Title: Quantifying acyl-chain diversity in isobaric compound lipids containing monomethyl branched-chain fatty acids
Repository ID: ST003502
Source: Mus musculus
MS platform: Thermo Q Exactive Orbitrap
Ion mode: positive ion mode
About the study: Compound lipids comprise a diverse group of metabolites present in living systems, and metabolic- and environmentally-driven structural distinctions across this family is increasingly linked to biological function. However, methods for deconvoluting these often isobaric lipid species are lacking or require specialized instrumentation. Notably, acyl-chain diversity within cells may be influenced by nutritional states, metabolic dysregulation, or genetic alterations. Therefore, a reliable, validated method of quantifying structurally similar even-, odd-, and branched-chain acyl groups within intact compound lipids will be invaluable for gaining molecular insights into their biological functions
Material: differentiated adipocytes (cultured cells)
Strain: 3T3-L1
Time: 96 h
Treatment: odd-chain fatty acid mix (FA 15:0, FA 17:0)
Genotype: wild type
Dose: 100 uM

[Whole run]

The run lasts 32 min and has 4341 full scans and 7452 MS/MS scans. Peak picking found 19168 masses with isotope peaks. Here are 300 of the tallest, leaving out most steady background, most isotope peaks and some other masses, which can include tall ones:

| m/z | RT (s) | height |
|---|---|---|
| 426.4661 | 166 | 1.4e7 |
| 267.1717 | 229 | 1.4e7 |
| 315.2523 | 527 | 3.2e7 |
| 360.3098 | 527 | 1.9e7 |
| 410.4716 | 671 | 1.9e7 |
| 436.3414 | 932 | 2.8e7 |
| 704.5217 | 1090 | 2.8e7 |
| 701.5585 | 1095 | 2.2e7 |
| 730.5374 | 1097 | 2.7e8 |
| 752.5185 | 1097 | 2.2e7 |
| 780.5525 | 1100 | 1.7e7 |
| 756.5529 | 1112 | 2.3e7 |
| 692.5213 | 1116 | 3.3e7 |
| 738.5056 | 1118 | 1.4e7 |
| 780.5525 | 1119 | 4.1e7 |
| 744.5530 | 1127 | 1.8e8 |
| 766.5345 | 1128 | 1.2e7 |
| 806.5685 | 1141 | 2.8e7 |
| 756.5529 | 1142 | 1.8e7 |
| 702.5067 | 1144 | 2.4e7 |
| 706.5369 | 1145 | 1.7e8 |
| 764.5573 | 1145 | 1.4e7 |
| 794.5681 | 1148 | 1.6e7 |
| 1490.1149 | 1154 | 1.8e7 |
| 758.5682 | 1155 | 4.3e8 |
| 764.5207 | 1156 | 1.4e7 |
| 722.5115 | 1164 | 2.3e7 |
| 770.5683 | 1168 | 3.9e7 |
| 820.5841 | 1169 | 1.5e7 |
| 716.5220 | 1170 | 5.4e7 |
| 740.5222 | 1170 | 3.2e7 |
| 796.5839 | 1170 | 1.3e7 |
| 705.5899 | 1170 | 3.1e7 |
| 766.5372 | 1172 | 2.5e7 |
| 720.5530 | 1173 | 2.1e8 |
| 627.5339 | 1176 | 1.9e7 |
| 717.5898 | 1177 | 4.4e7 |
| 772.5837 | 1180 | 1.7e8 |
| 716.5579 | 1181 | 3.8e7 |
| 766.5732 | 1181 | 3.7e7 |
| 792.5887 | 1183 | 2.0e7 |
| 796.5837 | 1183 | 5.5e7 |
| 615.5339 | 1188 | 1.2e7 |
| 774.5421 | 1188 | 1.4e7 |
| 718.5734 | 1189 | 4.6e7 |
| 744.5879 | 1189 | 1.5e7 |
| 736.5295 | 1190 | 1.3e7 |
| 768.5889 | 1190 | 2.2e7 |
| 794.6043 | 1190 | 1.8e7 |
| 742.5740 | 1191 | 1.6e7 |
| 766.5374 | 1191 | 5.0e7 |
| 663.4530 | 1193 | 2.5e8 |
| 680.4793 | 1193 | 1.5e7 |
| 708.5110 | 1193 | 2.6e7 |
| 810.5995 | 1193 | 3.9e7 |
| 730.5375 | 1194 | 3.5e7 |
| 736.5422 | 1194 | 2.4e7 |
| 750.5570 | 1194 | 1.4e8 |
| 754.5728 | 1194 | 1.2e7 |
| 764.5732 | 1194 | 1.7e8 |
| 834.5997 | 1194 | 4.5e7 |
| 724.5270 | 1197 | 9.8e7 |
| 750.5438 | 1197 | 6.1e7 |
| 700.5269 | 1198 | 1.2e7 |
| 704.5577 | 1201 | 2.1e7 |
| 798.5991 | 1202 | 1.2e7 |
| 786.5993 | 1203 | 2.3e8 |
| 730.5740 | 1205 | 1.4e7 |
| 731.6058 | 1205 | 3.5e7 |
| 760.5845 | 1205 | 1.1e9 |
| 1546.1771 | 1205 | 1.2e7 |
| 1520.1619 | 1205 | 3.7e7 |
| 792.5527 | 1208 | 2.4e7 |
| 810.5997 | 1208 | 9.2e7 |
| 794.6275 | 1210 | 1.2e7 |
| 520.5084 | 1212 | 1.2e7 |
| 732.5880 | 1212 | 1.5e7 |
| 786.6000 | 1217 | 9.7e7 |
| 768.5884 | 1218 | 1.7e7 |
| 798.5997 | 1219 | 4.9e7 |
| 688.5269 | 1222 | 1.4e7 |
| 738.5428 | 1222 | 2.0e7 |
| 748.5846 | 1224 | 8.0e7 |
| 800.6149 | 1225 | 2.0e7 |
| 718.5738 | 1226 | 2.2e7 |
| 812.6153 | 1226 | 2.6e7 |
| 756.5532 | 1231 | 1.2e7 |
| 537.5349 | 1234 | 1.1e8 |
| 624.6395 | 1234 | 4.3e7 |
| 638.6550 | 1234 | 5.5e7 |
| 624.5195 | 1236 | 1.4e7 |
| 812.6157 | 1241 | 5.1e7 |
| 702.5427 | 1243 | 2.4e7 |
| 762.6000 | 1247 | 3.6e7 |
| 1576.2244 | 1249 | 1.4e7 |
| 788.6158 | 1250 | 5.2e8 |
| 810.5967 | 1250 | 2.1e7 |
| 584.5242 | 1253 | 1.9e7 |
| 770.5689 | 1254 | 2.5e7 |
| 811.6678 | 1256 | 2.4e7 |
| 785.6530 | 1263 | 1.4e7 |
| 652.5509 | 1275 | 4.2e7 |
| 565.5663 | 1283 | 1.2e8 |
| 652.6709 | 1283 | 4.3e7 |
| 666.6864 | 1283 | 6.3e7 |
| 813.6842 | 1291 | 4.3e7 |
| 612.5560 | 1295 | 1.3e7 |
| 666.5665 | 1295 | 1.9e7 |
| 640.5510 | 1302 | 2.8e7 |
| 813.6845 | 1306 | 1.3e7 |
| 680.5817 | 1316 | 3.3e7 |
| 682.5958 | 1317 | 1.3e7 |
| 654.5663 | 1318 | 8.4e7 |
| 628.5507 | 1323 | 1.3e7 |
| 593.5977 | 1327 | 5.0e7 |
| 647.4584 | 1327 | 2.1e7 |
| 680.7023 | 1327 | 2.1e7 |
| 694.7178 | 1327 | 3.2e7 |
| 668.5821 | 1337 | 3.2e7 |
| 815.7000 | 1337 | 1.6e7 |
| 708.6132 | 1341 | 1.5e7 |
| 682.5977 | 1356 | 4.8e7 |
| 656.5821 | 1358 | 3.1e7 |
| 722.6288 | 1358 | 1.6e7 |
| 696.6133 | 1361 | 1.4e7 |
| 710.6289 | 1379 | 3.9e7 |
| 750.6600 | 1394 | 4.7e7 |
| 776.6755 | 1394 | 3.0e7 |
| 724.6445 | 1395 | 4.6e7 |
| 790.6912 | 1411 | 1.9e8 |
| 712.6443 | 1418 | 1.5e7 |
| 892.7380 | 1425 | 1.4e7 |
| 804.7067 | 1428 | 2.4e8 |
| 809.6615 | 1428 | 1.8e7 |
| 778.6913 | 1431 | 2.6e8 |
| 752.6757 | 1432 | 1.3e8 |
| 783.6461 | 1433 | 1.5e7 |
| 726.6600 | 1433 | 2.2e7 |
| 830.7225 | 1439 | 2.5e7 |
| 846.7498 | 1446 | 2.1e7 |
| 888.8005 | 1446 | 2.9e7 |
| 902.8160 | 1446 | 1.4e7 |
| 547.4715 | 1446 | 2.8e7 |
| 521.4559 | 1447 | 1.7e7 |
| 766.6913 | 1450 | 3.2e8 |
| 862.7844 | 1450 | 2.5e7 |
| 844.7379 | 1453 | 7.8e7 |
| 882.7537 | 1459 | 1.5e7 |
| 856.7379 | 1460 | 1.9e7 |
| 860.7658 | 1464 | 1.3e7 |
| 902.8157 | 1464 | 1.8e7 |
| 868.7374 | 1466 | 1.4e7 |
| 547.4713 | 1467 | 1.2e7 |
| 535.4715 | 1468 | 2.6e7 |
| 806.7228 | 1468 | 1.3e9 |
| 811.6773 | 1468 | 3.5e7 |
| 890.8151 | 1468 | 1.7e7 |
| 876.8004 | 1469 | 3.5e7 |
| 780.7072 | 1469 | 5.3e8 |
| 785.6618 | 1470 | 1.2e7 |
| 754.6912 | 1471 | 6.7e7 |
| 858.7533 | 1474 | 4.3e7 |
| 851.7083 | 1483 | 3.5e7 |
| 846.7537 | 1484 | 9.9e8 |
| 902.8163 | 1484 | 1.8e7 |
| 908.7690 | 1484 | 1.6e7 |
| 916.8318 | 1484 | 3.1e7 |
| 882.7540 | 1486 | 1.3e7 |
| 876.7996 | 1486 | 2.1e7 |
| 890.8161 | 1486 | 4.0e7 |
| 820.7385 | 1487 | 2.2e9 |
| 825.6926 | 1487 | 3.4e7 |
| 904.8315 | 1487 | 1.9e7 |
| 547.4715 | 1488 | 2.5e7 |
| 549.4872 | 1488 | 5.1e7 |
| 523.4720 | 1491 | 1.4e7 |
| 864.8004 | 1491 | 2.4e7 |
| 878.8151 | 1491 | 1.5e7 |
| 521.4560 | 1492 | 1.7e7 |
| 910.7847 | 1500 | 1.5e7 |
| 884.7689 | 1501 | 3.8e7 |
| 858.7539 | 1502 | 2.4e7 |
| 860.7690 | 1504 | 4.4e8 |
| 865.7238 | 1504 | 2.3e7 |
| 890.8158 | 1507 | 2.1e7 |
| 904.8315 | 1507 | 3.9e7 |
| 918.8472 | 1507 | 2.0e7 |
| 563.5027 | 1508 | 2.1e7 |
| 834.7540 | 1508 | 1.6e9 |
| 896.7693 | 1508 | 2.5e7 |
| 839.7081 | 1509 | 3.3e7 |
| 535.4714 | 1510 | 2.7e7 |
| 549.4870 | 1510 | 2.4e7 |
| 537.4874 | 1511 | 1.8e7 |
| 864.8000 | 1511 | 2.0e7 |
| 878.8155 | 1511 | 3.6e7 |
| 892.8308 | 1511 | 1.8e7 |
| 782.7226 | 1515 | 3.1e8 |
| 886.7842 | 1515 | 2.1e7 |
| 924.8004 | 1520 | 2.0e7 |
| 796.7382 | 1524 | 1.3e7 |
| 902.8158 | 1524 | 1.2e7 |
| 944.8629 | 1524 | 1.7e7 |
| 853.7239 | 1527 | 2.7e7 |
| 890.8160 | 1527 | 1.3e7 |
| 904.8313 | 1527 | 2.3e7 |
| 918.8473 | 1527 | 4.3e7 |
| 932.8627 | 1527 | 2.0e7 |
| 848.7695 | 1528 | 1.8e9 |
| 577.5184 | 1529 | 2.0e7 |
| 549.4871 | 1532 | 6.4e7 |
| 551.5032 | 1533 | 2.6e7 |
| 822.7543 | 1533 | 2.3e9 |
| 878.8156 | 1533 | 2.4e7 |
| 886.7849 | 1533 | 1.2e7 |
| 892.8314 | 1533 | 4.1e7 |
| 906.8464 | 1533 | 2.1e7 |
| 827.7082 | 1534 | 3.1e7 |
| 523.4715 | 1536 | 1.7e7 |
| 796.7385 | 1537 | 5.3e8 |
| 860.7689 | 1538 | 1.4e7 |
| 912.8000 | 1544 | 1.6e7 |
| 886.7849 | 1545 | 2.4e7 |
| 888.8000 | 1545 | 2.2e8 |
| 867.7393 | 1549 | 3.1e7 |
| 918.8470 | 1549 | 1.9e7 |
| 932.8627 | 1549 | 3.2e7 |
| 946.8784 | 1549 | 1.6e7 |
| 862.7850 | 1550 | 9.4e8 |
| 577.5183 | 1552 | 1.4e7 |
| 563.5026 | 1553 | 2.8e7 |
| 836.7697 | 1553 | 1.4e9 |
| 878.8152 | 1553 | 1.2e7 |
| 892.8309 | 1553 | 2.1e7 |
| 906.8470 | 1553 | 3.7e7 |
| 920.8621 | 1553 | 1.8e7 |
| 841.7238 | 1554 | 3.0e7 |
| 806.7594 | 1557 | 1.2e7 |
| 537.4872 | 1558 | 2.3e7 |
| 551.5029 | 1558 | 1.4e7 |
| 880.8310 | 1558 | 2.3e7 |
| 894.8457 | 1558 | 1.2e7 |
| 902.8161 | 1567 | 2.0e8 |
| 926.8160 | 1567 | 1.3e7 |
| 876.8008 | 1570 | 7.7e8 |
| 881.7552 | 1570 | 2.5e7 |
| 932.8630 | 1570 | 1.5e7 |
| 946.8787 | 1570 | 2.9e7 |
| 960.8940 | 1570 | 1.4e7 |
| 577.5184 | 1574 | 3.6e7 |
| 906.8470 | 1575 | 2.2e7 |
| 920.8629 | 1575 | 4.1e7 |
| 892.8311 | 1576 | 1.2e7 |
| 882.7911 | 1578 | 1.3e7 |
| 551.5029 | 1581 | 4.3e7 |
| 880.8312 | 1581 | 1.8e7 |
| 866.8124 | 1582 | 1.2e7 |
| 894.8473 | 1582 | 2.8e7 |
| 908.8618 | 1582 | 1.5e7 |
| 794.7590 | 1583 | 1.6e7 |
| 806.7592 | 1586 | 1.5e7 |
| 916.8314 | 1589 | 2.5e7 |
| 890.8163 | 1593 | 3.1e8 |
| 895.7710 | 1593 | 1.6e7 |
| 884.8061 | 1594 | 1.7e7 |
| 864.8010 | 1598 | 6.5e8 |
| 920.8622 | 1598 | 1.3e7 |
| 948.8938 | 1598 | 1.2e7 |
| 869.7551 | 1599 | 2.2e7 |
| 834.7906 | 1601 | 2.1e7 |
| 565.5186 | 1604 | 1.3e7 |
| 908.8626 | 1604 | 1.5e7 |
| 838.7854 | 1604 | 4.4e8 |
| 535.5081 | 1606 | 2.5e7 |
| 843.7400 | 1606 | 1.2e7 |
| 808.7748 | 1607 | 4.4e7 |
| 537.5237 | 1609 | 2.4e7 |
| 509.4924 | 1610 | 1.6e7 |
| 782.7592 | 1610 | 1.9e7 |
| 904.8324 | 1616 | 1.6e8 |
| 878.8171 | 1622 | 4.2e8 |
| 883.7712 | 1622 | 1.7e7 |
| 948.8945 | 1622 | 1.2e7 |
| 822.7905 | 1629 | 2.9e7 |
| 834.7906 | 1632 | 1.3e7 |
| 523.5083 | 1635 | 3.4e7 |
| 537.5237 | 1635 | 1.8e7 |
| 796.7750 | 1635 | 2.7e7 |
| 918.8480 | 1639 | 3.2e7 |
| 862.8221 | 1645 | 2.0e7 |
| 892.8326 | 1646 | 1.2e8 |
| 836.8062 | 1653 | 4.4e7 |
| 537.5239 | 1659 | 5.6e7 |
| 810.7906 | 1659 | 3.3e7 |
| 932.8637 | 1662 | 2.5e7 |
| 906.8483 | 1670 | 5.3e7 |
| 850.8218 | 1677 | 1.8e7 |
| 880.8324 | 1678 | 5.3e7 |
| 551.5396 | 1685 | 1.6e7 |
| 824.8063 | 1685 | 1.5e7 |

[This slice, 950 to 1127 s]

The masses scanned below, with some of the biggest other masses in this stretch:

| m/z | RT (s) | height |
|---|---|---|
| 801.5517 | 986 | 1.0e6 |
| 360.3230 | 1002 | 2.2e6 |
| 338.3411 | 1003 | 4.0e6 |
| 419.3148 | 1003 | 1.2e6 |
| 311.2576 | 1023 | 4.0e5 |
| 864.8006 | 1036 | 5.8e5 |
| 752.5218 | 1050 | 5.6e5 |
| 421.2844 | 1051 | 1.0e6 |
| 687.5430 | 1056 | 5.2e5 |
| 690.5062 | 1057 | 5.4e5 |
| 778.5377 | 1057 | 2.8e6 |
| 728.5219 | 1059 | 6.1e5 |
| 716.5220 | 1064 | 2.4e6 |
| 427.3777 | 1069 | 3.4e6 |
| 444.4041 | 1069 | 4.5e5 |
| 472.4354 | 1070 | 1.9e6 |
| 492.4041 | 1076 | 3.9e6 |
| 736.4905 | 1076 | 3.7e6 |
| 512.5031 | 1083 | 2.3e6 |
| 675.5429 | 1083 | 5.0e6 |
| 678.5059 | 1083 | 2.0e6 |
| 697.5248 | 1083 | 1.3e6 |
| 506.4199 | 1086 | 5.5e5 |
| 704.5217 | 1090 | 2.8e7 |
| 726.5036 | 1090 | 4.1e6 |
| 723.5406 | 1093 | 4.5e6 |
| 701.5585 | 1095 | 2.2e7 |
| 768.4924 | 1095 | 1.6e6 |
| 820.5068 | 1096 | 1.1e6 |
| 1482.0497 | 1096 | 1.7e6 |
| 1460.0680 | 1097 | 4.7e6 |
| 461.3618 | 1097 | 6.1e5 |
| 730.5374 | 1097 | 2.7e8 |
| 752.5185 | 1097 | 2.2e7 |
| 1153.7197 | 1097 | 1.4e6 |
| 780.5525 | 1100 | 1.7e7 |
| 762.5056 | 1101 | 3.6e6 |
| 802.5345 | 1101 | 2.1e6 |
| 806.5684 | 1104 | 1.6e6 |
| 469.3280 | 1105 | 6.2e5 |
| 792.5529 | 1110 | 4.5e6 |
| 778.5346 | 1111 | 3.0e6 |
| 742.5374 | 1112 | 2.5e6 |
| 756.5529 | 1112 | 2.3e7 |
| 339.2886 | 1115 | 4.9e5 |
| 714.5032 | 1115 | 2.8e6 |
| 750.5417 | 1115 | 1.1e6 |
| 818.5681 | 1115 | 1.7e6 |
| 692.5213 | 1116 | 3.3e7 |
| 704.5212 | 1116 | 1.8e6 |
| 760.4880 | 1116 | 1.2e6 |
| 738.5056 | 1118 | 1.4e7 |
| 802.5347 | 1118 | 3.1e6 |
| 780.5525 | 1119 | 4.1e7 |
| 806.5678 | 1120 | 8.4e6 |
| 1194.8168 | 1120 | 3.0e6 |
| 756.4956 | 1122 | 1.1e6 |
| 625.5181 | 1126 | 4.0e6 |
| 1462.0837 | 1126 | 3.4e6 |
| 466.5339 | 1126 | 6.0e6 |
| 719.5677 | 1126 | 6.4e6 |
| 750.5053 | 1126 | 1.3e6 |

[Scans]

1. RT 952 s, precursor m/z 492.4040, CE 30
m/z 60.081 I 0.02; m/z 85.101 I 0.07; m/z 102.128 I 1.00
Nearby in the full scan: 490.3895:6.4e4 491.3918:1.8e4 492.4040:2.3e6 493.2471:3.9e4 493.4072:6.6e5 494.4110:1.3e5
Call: Ion formula probably C30H54NO4+. (p = 0.81).
Peak formulas, by exact mass: 85.101 = C6H13+

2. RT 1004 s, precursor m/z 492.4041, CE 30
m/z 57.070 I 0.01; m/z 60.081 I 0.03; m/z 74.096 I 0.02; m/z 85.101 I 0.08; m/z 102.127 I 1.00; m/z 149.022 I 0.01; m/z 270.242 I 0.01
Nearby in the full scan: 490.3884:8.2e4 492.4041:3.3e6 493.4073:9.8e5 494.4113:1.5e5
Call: Ion formula probably C30H54NO4+. (p = 0.81).
Peak formulas, by exact mass: 85.101 = C6H13+

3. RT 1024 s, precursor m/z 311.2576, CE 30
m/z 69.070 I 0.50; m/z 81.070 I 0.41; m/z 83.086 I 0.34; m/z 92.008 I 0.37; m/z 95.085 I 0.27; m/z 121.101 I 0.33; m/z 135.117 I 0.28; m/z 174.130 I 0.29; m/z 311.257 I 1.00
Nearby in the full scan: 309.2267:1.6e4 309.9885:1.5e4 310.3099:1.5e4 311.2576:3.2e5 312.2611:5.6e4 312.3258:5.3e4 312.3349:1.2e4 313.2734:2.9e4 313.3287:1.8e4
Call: A weak lead: MG 16:1, C19H36O4, [M+H-H2O]+. (p = 0.57).
Peak formulas, by exact mass: 311.257 = C19H35O3+ precursor; 135.117 = C10H15+ (loss of C9H20O3); 121.101 = C9H13+ (loss of C10H22O3); 95.085 = C7H11+; 83.086 = C6H11+; 81.070 = C6H9+; 69.070 = C5H9+

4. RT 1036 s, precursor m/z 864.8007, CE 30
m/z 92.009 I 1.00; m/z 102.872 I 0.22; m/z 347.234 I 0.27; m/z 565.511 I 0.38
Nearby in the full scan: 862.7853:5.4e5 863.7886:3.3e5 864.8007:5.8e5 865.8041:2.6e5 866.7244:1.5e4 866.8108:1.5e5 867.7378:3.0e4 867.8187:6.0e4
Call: C54H106NO6+; most likely C54H102O6 as [M+NH4]+. No structure assigned. (p = 0.81) Likely class: Glycerolipids.

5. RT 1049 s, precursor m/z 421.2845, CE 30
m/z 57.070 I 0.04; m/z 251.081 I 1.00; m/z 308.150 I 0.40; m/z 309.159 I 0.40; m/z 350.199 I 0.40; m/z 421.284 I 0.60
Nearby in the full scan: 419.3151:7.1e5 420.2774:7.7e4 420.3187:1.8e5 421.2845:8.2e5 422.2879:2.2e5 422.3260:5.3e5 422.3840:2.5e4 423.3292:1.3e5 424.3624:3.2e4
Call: C27H37N2O2+; most likely C27H36N2O2 as [M+H]+. No structure assigned. (p = 0.81). Likely class: Anthracenes.
Structure candidates for C27H36N2O2 [M+H]+, most likely first: CCCCCCCCNc1ccc(NCCCCC)c2c1C(=O)c1ccccc1C2=O (in silico) (7%); 1-(2-ethylhexylamino)-4-(pentylamino)anthracene-9,10-dione, CCCCCNc1ccc(NCC(CC)CCCC)c2c1C(=O)c1ccccc1C2=O (3%); not listed (90%)
Peak formulas, by exact mass: 421.284 = C27H37N2O2+ precursor; 350.199 = C22H26N2O2+•; 309.159 = C19H21N2O2+ (loss of C8H16); 308.150 = C19H20N2O2+•; 251.081 = C15H11N2O2+ (loss of C12H26)

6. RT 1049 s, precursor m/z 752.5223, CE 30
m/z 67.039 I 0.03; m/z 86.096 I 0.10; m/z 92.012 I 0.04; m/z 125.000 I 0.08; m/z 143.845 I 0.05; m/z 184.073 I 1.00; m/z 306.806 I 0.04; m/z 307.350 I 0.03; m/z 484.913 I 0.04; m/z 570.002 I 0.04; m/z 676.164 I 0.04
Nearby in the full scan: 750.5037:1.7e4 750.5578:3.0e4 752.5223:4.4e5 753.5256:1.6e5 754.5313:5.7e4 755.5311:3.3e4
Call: [M+H]+ of PC 34:5, C42H74NO8P (rule-based lipid annotation).
Peak formulas, by exact mass: 184.073 = C5H15NO4P+; 125.000 = C2H6O4P+; 86.096 = C5H12N+

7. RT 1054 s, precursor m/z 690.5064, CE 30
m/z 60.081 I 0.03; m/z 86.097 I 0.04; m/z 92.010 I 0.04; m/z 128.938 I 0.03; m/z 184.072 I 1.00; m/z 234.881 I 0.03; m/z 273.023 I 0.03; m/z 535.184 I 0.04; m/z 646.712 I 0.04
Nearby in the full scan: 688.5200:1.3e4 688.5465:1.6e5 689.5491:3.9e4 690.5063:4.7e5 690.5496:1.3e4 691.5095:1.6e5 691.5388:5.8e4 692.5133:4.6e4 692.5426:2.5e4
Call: Level 3: PC 29:1 | C37H72NO8P | [M+H]+. Only the total of carbons and double bonds is known.
Peak formulas, by exact mass: 184.072 = C5H15NO4P+; 86.097 = C5H12N+

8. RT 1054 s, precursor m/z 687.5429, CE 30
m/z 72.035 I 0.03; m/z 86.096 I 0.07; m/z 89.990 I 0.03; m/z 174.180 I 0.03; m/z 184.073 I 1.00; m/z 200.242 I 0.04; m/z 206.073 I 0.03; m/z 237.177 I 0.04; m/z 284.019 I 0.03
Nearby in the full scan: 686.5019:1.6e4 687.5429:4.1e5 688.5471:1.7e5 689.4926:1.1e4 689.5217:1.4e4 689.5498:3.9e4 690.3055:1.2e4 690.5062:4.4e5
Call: Level 3: SM 33:2;O2 | C38H75N2O6P | [M+H]+.
Peak formulas, by exact mass: 184.073 = C5H15NO4P+; 86.096 = C5H12N+

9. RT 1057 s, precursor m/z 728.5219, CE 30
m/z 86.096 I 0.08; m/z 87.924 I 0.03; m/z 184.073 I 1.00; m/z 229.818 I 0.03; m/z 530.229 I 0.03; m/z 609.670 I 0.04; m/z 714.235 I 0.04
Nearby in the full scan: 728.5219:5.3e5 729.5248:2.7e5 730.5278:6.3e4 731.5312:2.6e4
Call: Lipid: PC 32:3 (C40H74NO8P, [M+H]+).
Peak formulas, by exact mass: 184.073 = C5H15NO4P+; 86.096 = C5H12N+

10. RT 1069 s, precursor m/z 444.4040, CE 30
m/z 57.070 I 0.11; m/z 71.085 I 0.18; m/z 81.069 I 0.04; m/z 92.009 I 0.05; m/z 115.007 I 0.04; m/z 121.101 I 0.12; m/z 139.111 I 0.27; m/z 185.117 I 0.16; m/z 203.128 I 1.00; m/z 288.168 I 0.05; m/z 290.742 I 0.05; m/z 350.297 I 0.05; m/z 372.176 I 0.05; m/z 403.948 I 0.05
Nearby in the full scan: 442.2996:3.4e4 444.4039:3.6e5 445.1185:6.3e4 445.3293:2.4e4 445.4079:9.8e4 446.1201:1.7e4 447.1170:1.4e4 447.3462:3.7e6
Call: Ion formula C26H54NO4+; adduct and structure open. (p = 1.00). Likely class: Fatty Acyls.
Peak formulas, by exact mass: 203.128 = C10H19O4+; 185.117 = C10H17O3+; 139.111 = C9H15O+; 121.101 = C9H13+; 81.069 = C6H9+; 71.085 = C5H11+; 57.070 = C4H9+

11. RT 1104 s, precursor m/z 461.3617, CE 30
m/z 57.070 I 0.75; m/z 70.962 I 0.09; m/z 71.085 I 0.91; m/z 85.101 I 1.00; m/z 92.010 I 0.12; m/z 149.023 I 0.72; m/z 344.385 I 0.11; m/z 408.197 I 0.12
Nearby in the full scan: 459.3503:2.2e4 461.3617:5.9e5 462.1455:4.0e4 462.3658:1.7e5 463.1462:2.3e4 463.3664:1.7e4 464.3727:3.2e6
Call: Tentatively CC(C)CCCCCCCCOC(=O)c1ccccc1C(=O)OCCCCCCCC(C)C or a related isomer (C29H48O4, [M+H]+). (p = 0.51). Likely class: Benzene and substituted derivatives.
Structure candidates for C29H48O4 [M+H]+, most likely first: CC(C)CCCCCCCCOC(=O)c1ccccc1C(=O)OCCCCCCCC(C)C (16%); 1-O-decyl 2-O-undecyl benzene-1,2-dicarboxylate, CCCCCCCCCCCOC(=O)c1ccccc1C(=O)OCCCCCCCCCC (8%); CC(C)CCCCCCCCCCOC(=O)c1ccccc1C(=O)OCCCCCC(C)C (5%); 1-O-decyl 2-O-(9-methyldecyl) benzene-1,2-dicarboxylate, CCCCCCCCCCOC(=O)c1ccccc1C(=O)OCCCCCCCCC(C)C (4%); 2-O-(8-methylnonyl) 1-O-undecyl benzene-1,2-dicarboxylate, CCCCCCCCCCCOC(=O)c1ccccc1C(=O)OCCCCCCCC(C)C (3%); not listed (64%)
Peak formulas, by exact mass: 149.023 = C8H5O3+; 85.101 = C6H13+; 71.085 = C5H11+; 57.070 = C4H9+

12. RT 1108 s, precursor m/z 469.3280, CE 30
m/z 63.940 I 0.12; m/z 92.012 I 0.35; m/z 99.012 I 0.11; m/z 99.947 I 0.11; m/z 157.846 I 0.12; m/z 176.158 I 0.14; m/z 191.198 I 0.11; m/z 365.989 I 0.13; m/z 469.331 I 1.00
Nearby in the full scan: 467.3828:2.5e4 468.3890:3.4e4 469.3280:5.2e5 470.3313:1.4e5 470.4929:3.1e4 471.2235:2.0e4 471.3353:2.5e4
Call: Ion formula probably C28H46NaO4+. Another ion of the same compound would help confirm this.

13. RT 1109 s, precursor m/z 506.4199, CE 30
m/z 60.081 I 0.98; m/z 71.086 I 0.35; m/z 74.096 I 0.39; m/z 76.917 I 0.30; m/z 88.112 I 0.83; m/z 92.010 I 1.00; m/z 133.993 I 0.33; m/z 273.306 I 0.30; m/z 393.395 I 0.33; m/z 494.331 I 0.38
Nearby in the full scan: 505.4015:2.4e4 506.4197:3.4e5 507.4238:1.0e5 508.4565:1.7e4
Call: Ion formula C31H56NO4+; adduct and structure open. A better scan would help confirm this. (p = 0.94).
Peak formulas, by exact mass: 71.086 = C5H11+

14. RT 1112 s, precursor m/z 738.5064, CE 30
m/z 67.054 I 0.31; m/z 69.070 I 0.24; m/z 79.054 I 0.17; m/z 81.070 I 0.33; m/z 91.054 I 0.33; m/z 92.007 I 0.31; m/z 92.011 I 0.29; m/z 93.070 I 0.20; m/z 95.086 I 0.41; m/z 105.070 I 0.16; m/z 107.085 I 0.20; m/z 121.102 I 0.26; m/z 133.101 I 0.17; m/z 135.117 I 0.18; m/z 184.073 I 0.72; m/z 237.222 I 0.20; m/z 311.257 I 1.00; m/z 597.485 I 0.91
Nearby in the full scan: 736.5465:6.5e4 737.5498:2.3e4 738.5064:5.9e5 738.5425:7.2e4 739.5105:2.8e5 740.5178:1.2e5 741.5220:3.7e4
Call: Ion formula C41H73NO8P+; adduct and structure open. (p = 1.00). Likely class: Glycerophospholipids.
Peak formulas, by exact mass: 311.257 = C19H35O3+; 184.073 = C5H15NO4P+; 135.117 = C10H15+; 133.101 = C10H13+; 121.102 = C9H13+; 107.085 = C8H11+; 105.070 = C8H9+; 95.086 = C7H11+; 93.070 = C7H9+; 91.054 = C7H7+; 81.070 = C6H9+; 79.054 = C6H7+; 69.070 = C5H9+; 67.054 = C5H7+

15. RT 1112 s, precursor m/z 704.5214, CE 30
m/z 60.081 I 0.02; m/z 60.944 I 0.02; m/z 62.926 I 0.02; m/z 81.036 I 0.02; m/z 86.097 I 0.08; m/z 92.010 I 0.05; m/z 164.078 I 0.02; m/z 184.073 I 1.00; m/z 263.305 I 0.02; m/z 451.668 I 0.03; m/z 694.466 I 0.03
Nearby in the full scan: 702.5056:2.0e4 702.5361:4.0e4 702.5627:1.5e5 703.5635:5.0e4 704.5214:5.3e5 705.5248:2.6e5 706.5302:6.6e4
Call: Lipid: PC 30:1 (C38H74NO8P, [M+H]+).
Peak formulas, by exact mass: 184.073 = C5H15NO4P+; 86.097 = C5H12N+

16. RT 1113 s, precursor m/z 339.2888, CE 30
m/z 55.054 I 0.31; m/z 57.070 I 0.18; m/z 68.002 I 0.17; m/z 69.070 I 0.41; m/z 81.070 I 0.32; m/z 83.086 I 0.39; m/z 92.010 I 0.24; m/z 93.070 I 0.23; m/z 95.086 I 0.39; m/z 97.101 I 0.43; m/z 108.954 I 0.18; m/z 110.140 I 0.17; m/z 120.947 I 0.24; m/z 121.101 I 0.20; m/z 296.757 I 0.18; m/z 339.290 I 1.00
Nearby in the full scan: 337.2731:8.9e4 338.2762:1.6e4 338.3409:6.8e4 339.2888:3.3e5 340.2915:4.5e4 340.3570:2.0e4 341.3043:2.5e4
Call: Ion formula C21H39O3+; adduct and structure open. May be an in-source fragment. (p = 0.99).
Peak formulas, by exact mass: 339.290 = C21H39O3+ precursor; 121.101 = C9H13+; 97.101 = C7H13+; 95.086 = C7H11+; 93.070 = C7H9+; 83.086 = C6H11+; 81.070 = C6H9+; 69.070 = C5H9+; 57.070 = C4H9+; 55.054 = C4H7+

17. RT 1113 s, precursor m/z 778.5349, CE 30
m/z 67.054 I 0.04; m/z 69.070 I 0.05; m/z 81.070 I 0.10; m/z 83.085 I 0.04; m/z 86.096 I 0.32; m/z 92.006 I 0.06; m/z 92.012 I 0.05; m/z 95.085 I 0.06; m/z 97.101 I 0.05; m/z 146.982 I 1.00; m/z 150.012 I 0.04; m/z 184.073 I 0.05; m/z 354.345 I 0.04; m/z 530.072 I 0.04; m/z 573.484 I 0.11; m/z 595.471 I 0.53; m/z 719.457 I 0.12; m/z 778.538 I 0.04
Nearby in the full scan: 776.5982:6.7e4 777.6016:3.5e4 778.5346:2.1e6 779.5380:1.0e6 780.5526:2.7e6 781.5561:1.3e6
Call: C42H78NNaO8P+; most likely C42H78NO8P as [M+Na]+. No structure assigned. (p = 0.91). Likely class: Glycerophospholipids.
Peak formulas, by exact mass: 778.538 = C42H78NNaO8P+ precursor; 595.471 = C39H63O4+; 573.484 = C35H66NaO4+; 146.982 = C2H5NaO4P+; 97.101 = C7H13+; 95.085 = C7H11+; 86.096 = C5H12N+; 83.085 = C6H11+; 81.070 = C6H9+; 69.070 = C5H9+; 67.054 = C5H7+

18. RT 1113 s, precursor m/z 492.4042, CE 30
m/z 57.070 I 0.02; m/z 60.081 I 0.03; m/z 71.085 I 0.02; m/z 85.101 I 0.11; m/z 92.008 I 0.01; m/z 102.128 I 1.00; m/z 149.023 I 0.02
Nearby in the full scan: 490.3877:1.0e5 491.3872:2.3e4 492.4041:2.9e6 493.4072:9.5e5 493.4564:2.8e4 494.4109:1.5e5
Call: Ion formula probably C30H54NO4+. (p = 0.81).
Peak formulas, by exact mass: 85.101 = C6H13+

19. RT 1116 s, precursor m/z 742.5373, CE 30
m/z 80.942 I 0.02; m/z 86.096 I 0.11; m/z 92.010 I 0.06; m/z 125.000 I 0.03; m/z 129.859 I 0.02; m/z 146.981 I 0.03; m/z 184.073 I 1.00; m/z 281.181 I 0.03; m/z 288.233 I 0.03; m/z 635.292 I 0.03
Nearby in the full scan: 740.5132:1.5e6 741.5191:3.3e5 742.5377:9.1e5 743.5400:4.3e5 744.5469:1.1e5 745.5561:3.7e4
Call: Lipid PE 36:3 (C41H76NO8P, [M+H]+); chains and positions are not fixed. (p = 0.95).
Peak formulas, by exact mass: 184.073 = C5H15NO4P+; 86.096 = C5H12N+

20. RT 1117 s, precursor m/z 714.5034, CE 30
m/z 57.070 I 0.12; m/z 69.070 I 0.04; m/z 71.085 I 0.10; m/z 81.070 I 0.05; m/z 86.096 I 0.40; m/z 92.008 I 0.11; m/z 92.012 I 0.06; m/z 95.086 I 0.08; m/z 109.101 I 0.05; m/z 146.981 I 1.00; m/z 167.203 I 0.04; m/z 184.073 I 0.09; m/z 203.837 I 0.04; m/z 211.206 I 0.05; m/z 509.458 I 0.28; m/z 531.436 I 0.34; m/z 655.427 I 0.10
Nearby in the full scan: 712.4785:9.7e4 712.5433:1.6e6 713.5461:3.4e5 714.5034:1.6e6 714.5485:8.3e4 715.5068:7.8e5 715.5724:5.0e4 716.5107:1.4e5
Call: C37H74NNaO8P+; most likely C37H74NO8P as [M+Na]+. No structure assigned. (p = 0.94). Likely class: Glycerophospholipids.
Peak formulas, by exact mass: 655.427 = C34H65NaO8P+ (loss of C3H9N); 531.436 = C32H60NaO4+ (loss of C5H14NO4P); 509.458 = C35H59NO+•; 211.206 = C14H27O+; 146.981 = C2H5NaO4P+; 109.101 = C8H13+; 95.086 = C7H11+; 86.096 = C5H12N+; 81.070 = C6H9+; 71.085 = C5H11+; 69.070 = C5H9+; 57.070 = C4H9+

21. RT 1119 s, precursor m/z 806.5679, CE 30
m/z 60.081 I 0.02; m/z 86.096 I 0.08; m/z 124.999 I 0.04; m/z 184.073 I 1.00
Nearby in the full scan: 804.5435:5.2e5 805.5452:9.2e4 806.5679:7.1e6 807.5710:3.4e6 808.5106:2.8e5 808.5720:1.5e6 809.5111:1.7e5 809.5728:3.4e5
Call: Lipid PC 38:6 (C46H80NO8P, [M+H]+); chains and positions are not fixed. (p = 0.98).
Peak formulas, by exact mass: 184.073 = C5H15NO4P+; 86.096 = C5H12N+

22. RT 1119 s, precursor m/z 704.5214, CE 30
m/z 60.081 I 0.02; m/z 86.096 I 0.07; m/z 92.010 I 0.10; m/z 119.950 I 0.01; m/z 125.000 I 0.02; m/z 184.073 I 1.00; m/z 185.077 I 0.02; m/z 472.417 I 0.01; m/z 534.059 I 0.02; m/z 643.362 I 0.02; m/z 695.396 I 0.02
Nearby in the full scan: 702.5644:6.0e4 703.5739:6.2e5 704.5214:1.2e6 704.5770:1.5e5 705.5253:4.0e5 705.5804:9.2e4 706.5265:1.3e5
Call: Level 3: PC 30:1 | C38H74NO8P | [M+H]+.
Peak formulas, by exact mass: 184.073 = C5H15NO4P+; 86.096 = C5H12N+

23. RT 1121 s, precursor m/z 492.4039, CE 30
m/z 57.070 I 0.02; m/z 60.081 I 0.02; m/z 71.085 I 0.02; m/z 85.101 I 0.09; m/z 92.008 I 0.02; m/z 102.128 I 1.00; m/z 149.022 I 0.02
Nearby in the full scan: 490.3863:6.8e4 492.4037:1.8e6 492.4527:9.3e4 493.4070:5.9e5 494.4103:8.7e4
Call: Ion formula probably C30H54NO4+. (p = 0.81).
Peak formulas, by exact mass: 85.101 = C6H13+

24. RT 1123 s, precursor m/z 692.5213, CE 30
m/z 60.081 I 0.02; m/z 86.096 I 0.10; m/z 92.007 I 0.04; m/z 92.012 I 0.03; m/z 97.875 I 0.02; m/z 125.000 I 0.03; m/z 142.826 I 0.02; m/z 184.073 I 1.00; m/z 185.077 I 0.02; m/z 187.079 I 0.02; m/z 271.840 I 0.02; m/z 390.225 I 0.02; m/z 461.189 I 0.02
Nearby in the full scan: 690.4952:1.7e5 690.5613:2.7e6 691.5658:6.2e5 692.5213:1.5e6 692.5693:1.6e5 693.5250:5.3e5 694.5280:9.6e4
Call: Appears at about the same time as scan 20, and together they fit one molecule, C37H74NO8P, as [M+Na]+ there and [M+H]+ here. PC 29:0, C37H74NO8P, [M+H]+; phosphatidylcholine by its class-specific fragments.
Peak formulas, by exact mass: 184.073 = C5H15NO4P+; 86.096 = C5H12N+

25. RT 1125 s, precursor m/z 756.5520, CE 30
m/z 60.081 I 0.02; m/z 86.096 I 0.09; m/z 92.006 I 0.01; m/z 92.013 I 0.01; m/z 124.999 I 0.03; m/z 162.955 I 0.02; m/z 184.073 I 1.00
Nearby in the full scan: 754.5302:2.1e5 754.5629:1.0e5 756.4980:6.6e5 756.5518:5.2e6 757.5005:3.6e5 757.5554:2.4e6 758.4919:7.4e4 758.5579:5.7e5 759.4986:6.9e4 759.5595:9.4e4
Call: Comes out with scan 17, and together they fit one molecule, C42H78NO8P, as [M+Na]+ there and [M+H]+ here. PC 34:3, C42H78NO8P, [M+H]+; phosphatidylcholine by its class-specific fragments. Sum composition; the individual chains are not resolved.
Peak formulas, by exact mass: 184.073 = C5H15NO4P+; 86.096 = C5H12N+

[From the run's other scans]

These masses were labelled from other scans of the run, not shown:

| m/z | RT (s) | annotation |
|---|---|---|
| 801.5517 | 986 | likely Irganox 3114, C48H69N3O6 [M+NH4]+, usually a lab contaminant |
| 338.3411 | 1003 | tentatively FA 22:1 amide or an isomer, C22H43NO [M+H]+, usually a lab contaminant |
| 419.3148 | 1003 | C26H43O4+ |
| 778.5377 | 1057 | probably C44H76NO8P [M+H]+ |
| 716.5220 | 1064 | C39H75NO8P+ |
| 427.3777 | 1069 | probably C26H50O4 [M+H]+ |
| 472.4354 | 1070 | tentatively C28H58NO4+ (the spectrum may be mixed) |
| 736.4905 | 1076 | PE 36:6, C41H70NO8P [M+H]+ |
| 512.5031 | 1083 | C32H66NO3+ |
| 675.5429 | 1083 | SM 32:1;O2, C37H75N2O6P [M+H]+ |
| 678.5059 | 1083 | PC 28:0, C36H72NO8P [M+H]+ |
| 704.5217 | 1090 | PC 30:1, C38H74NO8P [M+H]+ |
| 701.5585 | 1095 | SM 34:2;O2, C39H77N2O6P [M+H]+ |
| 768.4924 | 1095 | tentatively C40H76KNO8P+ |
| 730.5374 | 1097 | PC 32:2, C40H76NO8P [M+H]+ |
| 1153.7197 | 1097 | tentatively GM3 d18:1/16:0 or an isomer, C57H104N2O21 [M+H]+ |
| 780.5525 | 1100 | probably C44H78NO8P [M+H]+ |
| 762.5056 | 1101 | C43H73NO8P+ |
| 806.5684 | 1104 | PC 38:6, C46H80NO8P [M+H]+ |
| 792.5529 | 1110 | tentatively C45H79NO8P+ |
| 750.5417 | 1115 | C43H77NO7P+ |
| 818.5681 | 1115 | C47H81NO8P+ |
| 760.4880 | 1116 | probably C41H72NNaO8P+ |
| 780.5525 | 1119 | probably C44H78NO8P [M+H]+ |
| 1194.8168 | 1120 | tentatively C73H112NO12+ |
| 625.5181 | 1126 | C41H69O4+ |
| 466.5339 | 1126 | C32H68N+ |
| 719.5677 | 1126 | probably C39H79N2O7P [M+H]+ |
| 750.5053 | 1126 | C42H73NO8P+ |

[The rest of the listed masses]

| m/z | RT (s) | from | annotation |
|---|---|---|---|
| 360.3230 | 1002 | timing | probably [M+Na]+ of the molecule that gives 338.3411 (tentatively FA 22:1 amide or an isomer), usually a lab contaminant |
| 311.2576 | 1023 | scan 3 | tentatively MG 16:1, C19H36O4 [M+H-H2O]+ |
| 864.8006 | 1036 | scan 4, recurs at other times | probably C54H102O6 [M+NH4]+ (perhaps background, or a peak's tail) |
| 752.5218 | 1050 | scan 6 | PC 34:5, C42H74NO8P [M+H]+ |
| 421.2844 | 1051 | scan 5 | probably C27H36N2O2 [M+H]+ |
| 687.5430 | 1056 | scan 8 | SM 33:2;O2, C38H75N2O6P [M+H]+ |
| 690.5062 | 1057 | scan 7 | PC 29:1, C37H72NO8P [M+H]+ |
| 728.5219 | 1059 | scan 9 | PC 32:3, C40H74NO8P [M+H]+ |
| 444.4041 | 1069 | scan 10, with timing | probably [M+NH4]+ of the molecule that gives 427.3777 (C26H50O4) |
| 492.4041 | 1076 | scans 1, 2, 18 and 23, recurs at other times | tentatively C30H54NO4+ (perhaps background, or a peak's tail) |
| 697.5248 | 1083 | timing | probably [M+Na]+ of the molecule that gives 675.5429 (SM 32:1;O2) |
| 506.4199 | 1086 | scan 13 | probably C31H56NO4+ |
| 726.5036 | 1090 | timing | probably [M+Na]+ of the molecule that gives 704.5217 (PC 30:1) |
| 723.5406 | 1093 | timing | probably [M+Na]+ of the molecule that gives 701.5585 (SM 34:2;O2) |
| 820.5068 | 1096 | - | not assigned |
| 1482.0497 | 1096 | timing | probably [2M+Na]+ of the molecule that gives 730.5374 (PC 32:2) |
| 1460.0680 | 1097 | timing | probably [2M+H]+ of the molecule that gives 730.5374 (PC 32:2) |
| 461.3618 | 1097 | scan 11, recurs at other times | tentatively CC(C)CCCCCCCCOC(=O)c1ccccc1C(=O)OCCCCCCCC(C)C or an isomer, C29H48O4 [M+H]+, usually a lab contaminant (perhaps background, or a peak's tail) |
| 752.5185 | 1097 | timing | probably [M+Na]+ of the molecule that gives 730.5374 (PC 32:2) |
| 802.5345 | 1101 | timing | probably [M+Na]+ of the molecule that gives 780.5525 (C44H78NO8P) |
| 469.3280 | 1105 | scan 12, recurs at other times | tentatively C28H46NaO4+ (perhaps background, or a peak's tail) |
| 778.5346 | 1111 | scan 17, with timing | probably [M+Na]+ of the molecule that gives 756.5529 (PC 34:3) |
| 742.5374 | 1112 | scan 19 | PE 36:3, C41H76NO8P [M+H]+ |
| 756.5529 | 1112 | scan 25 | PC 34:3, C42H78NO8P [M+H]+ |
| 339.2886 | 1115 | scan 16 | C21H39O3+ |
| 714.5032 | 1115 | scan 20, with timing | probably [M+Na]+ of the molecule that gives 692.5213 (PC 29:0) |
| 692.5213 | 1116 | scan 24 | PC 29:0, C37H74NO8P [M+H]+ |
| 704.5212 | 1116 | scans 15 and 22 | PC 30:1, C38H74NO8P [M+H]+ |
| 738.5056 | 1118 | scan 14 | C41H73NO8P+ |
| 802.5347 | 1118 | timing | probably [M+Na]+ of the molecule that gives 780.5525 (C44H78NO8P) |
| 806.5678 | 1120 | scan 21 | PC 38:6, C46H80NO8P [M+H]+ |
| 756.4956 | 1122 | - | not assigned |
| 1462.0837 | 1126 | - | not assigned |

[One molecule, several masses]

- At 1003 s, 2 masses probably come from one molecule, tentatively FA 22:1 amide or an isomer (C22H43NO), usually a lab contaminant: 338.3411 [M+H]+ and 360.3230 [M+Na]+.
- At 1069 s, 2 masses probably come from one molecule, C26H50O4: 427.3777 [M+H]+ and 444.4041 [M+NH4]+.
- At 1083 s, 2 masses probably come from one molecule, SM 32:1;O2 (C37H75N2O6P): 675.5429 [M+H]+ and 697.5248 [M+Na]+.
- At 1090 s, 2 masses probably come from one molecule, PC 30:1 (C38H74NO8P): 704.5217 [M+H]+ and 726.5036 [M+Na]+.
- At 1095 s, 2 masses probably come from one molecule, SM 34:2;O2 (C39H77N2O6P): 701.5585 [M+H]+ and 723.5406 [M+Na]+.
- At 1097 s, 4 masses probably come from one molecule, PC 32:2 (C40H76NO8P): 730.5374 [M+H]+, 752.5185 [M+Na]+, 1460.0680 [2M+H]+ and 1482.0497 [2M+Na]+.
- At 1100 s, 2 masses probably come from one molecule, C44H78NO8P: 780.5525 [M+H]+ and 802.5345 [M+Na]+.
- At 1112 s, 2 masses probably come from one molecule, PC 34:3 (C42H78NO8P): 756.5529 [M+H]+ and 778.5346 [M+Na]+.
- At 1116 s, 2 masses probably come from one molecule, PC 29:0 (C37H74NO8P): 692.5213 [M+H]+ and 714.5032 [M+Na]+.
- At 1119 s, 2 masses probably come from one molecule, C44H78NO8P: 780.5525 [M+H]+ and 802.5347 [M+Na]+.